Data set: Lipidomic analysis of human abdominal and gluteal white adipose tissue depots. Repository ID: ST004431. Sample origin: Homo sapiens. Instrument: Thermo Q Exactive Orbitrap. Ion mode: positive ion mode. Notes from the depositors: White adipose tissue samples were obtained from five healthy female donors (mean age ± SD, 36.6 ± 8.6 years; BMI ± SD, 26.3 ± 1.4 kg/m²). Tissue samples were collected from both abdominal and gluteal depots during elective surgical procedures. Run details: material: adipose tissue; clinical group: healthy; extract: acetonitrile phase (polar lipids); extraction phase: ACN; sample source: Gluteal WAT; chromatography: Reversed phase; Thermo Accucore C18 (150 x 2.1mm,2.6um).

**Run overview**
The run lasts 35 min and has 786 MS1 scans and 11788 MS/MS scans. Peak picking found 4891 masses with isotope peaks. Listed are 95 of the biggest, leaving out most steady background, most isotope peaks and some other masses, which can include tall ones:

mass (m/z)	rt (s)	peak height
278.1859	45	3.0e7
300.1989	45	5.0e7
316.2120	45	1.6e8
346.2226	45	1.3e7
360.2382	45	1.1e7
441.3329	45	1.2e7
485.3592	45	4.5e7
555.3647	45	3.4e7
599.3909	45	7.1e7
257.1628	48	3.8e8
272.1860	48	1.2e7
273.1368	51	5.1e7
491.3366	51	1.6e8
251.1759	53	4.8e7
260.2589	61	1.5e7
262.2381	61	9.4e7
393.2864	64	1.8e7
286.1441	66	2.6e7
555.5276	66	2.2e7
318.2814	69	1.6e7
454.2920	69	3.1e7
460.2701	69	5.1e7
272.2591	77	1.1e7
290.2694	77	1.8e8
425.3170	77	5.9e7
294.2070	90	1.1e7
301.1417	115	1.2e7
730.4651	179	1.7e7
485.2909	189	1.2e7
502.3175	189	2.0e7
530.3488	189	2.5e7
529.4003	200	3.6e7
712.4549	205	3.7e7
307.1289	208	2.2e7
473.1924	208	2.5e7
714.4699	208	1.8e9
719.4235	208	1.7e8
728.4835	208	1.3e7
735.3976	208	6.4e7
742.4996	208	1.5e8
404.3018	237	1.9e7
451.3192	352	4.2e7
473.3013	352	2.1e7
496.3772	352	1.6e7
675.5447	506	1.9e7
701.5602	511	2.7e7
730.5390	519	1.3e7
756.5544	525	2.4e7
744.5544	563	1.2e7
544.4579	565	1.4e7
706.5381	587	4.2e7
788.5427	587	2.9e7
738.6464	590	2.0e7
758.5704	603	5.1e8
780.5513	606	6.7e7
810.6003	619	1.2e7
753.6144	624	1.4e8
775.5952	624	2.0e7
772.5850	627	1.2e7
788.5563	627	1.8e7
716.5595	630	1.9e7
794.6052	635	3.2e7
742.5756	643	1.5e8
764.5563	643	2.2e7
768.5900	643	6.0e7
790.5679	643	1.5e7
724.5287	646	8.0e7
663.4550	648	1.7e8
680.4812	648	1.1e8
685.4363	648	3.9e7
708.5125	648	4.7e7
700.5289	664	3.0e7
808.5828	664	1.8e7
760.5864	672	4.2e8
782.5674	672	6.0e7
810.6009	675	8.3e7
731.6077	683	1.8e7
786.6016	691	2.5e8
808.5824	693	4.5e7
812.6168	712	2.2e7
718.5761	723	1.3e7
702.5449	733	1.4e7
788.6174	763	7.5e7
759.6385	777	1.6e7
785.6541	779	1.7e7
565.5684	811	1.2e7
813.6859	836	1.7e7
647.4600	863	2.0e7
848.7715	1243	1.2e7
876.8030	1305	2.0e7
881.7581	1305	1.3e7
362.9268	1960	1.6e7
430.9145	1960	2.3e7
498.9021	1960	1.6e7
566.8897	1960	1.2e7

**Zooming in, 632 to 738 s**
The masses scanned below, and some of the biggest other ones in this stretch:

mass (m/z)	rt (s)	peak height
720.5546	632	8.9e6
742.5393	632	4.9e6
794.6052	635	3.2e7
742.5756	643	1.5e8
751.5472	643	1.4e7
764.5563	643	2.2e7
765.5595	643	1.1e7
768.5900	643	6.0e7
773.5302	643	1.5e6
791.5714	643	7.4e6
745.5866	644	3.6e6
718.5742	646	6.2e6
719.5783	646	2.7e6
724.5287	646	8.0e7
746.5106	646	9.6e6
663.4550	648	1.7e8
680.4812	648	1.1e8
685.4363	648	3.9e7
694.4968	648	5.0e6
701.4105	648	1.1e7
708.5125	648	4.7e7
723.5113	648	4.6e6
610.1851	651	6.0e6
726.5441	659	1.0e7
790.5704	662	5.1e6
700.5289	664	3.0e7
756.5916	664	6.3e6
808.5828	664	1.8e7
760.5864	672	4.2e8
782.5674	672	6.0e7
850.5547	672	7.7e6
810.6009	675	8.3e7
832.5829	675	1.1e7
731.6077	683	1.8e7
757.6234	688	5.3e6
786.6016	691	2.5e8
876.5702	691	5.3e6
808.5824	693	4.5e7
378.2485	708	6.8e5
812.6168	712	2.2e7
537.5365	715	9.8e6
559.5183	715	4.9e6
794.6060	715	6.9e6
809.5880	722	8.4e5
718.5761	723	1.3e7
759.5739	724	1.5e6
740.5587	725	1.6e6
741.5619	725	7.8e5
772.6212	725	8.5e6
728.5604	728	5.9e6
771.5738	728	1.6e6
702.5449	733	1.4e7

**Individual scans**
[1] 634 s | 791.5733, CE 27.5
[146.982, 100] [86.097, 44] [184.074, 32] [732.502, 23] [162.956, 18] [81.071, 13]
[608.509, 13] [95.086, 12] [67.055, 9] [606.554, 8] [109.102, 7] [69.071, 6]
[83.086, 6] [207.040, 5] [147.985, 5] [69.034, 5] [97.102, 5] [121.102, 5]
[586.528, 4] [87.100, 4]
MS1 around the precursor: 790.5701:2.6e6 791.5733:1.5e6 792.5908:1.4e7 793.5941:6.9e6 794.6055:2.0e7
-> Best ion formula, uncertain: C45H80N2O7P+. This ion alone may not settle the call.
Peak assignments:
- 67.055: C5H7+
- 69.034: C4H5O+
- 69.071: C5H9+
- 81.071: C6H9+
- 83.086: C6H11+
- 86.097: C5H12N+
- 95.086: C7H11+
- 97.102: C7H13+
- 109.102: C8H13+
- 121.102: C9H13+
- 184.074: C5H15NO4P+
- 732.502: C42H71NO7P+ (C3H9N lost)

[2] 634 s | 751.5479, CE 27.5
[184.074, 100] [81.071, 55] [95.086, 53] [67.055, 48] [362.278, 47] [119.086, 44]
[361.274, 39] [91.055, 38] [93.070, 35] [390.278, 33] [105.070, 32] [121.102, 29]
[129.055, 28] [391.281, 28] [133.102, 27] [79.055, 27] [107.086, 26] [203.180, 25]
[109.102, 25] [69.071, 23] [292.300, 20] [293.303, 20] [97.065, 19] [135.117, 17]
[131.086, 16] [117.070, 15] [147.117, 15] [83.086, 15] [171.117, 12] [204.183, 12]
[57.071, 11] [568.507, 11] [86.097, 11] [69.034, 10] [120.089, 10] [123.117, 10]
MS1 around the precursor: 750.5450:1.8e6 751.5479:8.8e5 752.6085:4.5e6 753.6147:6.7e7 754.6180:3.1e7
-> Best ion formula, uncertain: C43H77NO7P+. The selected precursor is its M+1 isotope peak.

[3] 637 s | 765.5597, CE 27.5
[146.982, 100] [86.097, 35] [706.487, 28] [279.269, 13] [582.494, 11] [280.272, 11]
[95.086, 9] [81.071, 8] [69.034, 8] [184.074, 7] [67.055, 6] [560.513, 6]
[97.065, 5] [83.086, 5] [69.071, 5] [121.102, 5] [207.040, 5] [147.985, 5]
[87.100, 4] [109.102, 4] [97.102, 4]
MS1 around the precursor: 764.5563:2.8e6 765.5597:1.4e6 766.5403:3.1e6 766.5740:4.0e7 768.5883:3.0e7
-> Likely the lipid PC O-34:3 (C42H80NO7P, [M+Na]+). The selected precursor is its M+1 isotope peak.

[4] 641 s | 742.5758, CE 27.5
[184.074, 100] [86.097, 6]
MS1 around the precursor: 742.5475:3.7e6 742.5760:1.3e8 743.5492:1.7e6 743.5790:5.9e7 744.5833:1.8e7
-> Likely the lipid PC O-34:3 (C42H80NO7P, [M+H]+).
Peak assignments:
- 86.097: C5H12N+
- 184.074: C5H15NO4P+

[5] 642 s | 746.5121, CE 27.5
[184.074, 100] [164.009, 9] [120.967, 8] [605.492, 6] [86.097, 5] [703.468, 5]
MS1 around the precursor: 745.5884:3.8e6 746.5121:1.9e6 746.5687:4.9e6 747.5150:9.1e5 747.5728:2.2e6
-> Best ion formula, uncertain: C41H74NNaO7P+. The spectrum may be mixed.
Peak assignments:
- 86.097: C5H12N+
- 164.009: C2H8NNaO4P+
- 605.492: C39H66NaO3+ (C2H8NO4P lost)
- 703.468: C39H69NaO7P+ (C2H5N lost)

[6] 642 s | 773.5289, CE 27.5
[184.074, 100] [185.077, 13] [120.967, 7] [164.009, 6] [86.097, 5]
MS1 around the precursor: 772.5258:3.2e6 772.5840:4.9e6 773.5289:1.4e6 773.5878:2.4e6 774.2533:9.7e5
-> Best ion formula, uncertain: C43H76NNaO7P+. Class: Glycerophospholipids. The selected precursor is its M+1 isotope peak. The spectrum may be mixed.

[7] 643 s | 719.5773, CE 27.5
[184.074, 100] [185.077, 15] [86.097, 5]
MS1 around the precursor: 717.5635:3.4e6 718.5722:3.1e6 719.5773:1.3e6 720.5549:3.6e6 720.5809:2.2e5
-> Likely the lipid PC O-32:1 (C40H80NO7P, [M+H]+). The selected precursor is its M+1 isotope peak.

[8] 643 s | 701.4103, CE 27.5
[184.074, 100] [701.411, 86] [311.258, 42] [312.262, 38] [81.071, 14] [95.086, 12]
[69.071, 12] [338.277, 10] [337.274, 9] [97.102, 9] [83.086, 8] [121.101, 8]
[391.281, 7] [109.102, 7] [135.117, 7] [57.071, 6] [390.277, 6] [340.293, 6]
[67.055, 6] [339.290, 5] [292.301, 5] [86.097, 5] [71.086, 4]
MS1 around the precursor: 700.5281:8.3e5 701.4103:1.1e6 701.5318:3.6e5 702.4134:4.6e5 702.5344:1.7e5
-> Small ions: 135.117 C10H15+, 121.101 C9H13+, 109.102 C8H13+, 97.102 C7H13+, 95.086 C7H11+, 83.086 C6H11+, 81.071 C6H9+. Formula: undetermined. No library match.

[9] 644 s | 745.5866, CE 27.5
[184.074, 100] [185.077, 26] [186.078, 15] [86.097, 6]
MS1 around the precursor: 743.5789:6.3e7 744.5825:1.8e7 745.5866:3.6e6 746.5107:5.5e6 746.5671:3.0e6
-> Best ion formula, uncertain: C41H82N2O7P+. This spectrum alone may not be enough to confirm it.
Peak assignments:
- 86.097: C5H12N+
- 184.074: C5H15NO4P+

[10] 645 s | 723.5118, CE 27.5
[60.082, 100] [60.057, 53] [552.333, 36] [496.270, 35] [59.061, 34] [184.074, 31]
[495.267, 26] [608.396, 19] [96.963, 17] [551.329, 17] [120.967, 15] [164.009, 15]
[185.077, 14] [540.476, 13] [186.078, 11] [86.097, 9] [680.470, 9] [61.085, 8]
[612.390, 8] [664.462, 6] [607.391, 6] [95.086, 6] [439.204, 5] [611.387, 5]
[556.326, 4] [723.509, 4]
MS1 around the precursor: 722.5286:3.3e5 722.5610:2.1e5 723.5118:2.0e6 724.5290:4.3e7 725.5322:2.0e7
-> Small ions: 95.086 C7H11+, 86.097 C5H12N+. Formula: undetermined. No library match.

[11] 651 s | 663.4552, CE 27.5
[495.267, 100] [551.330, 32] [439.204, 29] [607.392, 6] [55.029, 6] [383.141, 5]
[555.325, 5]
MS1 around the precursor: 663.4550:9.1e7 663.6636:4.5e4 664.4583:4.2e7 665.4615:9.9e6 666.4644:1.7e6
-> Putatively Tris(2,4-di-tert-butylphenyl)phosphate (C42H63O4P, [M+H]+): c1(C(C)(C)C)ccc(OP(=O)(Oc2ccc(C(C)(C)C)cc2C(C)(C)C)Oc2ccc(C(C)(C)C)cc2C(C)(C)C)c(C(C)(C)C)c1.
Peak assignments:
- 383.141: C22H24O4P+
- 439.204: C26H32O4P+
- 495.267: C30H40O4P+ (C12H24 lost)
- 551.330: C34H48O4P+ (C8H16 lost)
- 607.392: C38H56O4P+ (C4H8 lost)

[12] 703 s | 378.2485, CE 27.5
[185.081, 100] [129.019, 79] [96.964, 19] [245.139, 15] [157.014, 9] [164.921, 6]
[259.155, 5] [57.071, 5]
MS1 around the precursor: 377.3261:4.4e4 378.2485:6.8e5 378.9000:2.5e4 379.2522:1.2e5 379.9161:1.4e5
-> Likely Tributyl citrate, CCCCOC(=O)CC(O)(CC(=O)OCCCC)C(=O)OCCCC (C18H32O7, [M+NH4]+).
Peak assignments:
- 57.071: C4H9+ (piece *CCCC)
- 129.019: C5H5O4+
- 157.014: C6H5O5+
- 185.081: C9H13O4+
- 245.139: C12H21O5+ (piece *C(O)(CC(=O)OCCCC)C(=O)OCCCC)
- 259.155: C13H23O5+ (C5H13NO2 lost)
Chance of each structure for C18H32O7 [M+NH4]+:
- Tributyl citrate, CCCCOC(=O)CC(O)(CC(=O)OCCCC)C(=O)OCCCC (0.73)
- tris(2-methylpropyl) 2-hydroxypropane-1,2,3-tricarboxylate, CC(C)COC(=O)CC(O)(CC(=O)OCC(C)C)C(=O)OCC(C)C (0.05)
- dibutyl 2-(1-butylperoxyethenyl)-2-hydroxybutanedioate, C=C(OOCCCC)C(O)(CC(=O)OCCCC)C(=O)OCCCC (0.03)
- none of these (0.19)

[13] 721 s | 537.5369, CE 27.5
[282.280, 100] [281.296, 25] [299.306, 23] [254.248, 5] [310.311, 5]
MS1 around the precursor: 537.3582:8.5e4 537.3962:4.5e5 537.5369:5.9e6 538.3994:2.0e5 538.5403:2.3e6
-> Tentatively N-[2-(hexadecanoylamino)ethyl]hexadecanamide, CCCCCCCCCCCCCCCC(=O)NCCNC(=O)CCCCCCCCCCCCCCC or a related isomer (C34H68N2O2, [M+H]+).
Peak assignments:
- 254.248: C16H32NO+
- 281.296: C18H37N2+
- 282.280: C18H36NO+
- 299.306: C18H39N2O+
- 310.311: C20H40NO+

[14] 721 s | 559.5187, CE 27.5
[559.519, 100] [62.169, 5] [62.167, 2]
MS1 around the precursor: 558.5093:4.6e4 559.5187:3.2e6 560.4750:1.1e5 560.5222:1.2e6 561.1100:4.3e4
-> Comes out with scan 13, and the two masses fit one molecule, C34H68N2O2, as [M+H]+ there and [M+Na]+ here. The ion is then C34H68N2NaO2+.

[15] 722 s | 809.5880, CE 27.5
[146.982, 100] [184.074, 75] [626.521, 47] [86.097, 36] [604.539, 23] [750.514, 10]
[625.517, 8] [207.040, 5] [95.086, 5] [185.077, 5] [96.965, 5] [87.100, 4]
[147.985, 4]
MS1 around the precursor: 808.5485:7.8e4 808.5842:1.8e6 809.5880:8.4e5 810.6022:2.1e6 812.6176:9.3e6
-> Tentatively the lipid PC 36:2 (C44H84NO8P, [M+Na]+). The selected precursor is its M+1 isotope peak.

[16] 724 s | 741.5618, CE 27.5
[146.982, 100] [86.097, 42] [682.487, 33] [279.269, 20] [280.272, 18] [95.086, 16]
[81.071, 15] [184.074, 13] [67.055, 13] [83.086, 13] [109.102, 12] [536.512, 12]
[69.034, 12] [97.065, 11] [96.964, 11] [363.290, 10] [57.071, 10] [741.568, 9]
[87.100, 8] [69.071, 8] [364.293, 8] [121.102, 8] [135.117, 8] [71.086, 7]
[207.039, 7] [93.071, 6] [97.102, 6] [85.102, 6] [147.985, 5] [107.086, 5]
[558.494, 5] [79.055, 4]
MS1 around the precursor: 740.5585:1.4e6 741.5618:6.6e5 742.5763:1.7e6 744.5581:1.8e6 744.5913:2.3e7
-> Likely the lipid PC O-32:1 (C40H80NO7P, [M+Na]+). The selected precursor is its M+1 isotope peak.

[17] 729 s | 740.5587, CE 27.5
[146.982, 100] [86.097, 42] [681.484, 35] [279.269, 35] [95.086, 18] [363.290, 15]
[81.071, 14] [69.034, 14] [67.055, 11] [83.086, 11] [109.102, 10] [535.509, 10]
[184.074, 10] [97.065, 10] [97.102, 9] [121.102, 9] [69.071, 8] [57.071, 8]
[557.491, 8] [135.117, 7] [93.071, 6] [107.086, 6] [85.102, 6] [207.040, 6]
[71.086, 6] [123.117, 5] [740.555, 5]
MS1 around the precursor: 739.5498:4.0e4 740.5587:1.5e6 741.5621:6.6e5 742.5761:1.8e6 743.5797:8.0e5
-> C40H80NNaO7P+; most likely C40H80NO7P as [M+Na]+. No structure assigned.
Peak assignments:
- 57.071: C4H9+
- 67.055: C5H7+
- 69.034: C4H5O+
- 69.071: C5H9+
- 71.086: C5H11+
- 81.071: C6H9+
- 83.086: C6H11+
- 85.102: C6H13+
- 86.097: C5H12N+
- 93.071: C7H9+
- 95.086: C7H11+
- 97.065: C6H9O+
- 97.102: C7H13+
- 107.086: C8H11+
- 109.102: C8H13+
- 121.102: C9H13+
- 123.117: C9H15+
- 135.117: C10H15+
- 146.982: C2H5NaO4P+
- 207.040: C5H13NaO5P+
- 279.269: C19H35O+
- 363.290: C23H39O3+
- 557.491: C35H66NaO3+ (C5H14NO4P lost)
- 681.484: C37H71NaO7P+ (C3H9N lost)
- 740.555: C40H80NNaO7P+ precursor

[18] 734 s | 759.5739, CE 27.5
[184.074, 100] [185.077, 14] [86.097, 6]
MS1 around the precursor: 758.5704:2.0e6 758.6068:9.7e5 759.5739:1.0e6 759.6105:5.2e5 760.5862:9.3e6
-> [M+H]+ of PC 34:2, C42H80NO8P. The selected precursor is its M+1 isotope peak.

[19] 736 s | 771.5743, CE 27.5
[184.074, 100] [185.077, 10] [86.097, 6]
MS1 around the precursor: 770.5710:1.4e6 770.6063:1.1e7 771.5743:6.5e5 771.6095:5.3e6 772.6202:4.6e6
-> Best ion formula, uncertain: C43H81NO8P+. The spectrum may be mixed.

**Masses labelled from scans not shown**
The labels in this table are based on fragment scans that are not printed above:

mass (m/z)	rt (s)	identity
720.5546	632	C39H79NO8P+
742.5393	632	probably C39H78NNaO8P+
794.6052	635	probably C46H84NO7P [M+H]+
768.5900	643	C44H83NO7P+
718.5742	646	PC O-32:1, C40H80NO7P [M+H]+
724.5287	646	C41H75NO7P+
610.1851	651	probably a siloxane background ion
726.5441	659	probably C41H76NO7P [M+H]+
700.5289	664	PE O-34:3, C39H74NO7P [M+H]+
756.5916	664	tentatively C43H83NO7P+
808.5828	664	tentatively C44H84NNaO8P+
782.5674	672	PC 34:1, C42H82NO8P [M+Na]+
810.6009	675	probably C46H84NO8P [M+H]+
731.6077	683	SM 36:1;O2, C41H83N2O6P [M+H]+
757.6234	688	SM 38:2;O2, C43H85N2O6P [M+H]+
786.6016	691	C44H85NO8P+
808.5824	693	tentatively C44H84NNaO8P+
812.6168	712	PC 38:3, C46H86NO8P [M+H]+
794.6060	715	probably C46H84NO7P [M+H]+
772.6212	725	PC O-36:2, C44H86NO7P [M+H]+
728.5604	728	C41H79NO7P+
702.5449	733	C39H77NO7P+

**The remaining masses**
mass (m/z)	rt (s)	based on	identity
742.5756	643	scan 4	likely PC O-34:3, C42H80NO7P [M+H]+
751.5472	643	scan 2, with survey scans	probably an isotope peak of 750.5439
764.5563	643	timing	probably [M+Na]+ of the molecule that gives 742.5756 (likely PC O-34:3)
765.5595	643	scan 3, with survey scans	probably an isotope peak of 764.5563
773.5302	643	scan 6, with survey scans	probably an isotope peak of 772.5272
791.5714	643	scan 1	tentatively C45H80N2O7P+
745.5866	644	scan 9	tentatively C41H82N2O7P+
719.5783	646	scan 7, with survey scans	probably an isotope peak of 718.5742
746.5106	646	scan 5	tentatively C41H74NNaO7P+ (the spectrum may be mixed)
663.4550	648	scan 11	putatively Tris(2,4-di-tert-butylphenyl)phosphate, C42H63O4P [M+H]+, usually a lab contaminant
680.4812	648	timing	probably [M+NH4]+ of the molecule that gives 663.4550 (putatively Tris(2,4-di-tert-butylphenyl)phosphate), usually a lab contaminant
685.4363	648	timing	probably [M+Na]+ of the molecule that gives 663.4550 (putatively Tris(2,4-di-tert-butylphenyl)phosphate), usually a lab contaminant
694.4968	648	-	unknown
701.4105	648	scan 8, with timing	probably [M+K]+ of the molecule that gives 663.4550 (putatively Tris(2,4-di-tert-butylphenyl)phosphate), usually a lab contaminant
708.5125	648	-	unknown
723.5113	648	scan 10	unknown
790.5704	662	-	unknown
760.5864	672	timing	probably [M+H]+ of the molecule that gives 782.5674 (PC 34:1)
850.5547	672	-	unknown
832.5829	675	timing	probably [M+Na]+ of the molecule that gives 810.6009 (C46H84NO8P)
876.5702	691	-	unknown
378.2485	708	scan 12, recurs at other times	likely Tributyl citrate, C18H32O7 [M+NH4]+, usually a lab contaminant (perhaps background, or a peak's tail)
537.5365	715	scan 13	tentatively N-[2-(hexadecanoylamino)ethyl]hexadecanamide or an isomer, C34H68N2O2 [M+H]+, usually a lab contaminant
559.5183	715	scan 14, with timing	probably [M+Na]+ of the molecule that gives 537.5365 (tentatively N-[2-(hexadecanoylamino)ethyl]hexadecanamide or an isomer), usually a lab contaminant
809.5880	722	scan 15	perhaps an isotope peak of C44H84NNaO8P+
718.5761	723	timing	probably [M+H]+ of the molecule that gives 740.5587 (C40H80NO7P)
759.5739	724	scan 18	perhaps an isotope peak of C42H81NO8P+
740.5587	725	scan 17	probably C40H80NO7P [M+Na]+
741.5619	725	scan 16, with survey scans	probably an isotope peak of 740.5587
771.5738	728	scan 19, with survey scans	probably an isotope peak of 770.5706

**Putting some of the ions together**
- At 643 s, 2 masses probably come from one molecule, likely PC O-34:3 (C42H80NO7P): 742.5756 [M+H]+ and 764.5563 [M+Na]+.
- At 648 s, 4 masses probably come from one molecule, putatively Tris(2,4-di-tert-butylphenyl)phosphate (C42H63O4P), usually a lab contaminant: 663.4550 [M+H]+, 685.4363 [M+Na]+, 680.4812 [M+NH4]+ and 701.4105 [M+K]+.
- At 672 s, 2 masses probably come from one molecule, PC 34:1 (C42H82NO8P): 782.5674 [M+Na]+ and 760.5864 [M+H]+.
- At 675 s, 2 masses probably come from one molecule, C46H84NO8P: 810.6009 [M+H]+ and 832.5829 [M+Na]+.
- At 715 s, 2 masses probably come from one molecule, tentatively N-[2-(hexadecanoylamino)ethyl]hexadecanamide or an isomer (C34H68N2O2), usually a lab contaminant: 537.5365 [M+H]+ and 559.5183 [M+Na]+.
- At 725 s, 2 masses probably come from one molecule, C40H80NO7P: 740.5587 [M+Na]+ and 718.5761 [M+H]+.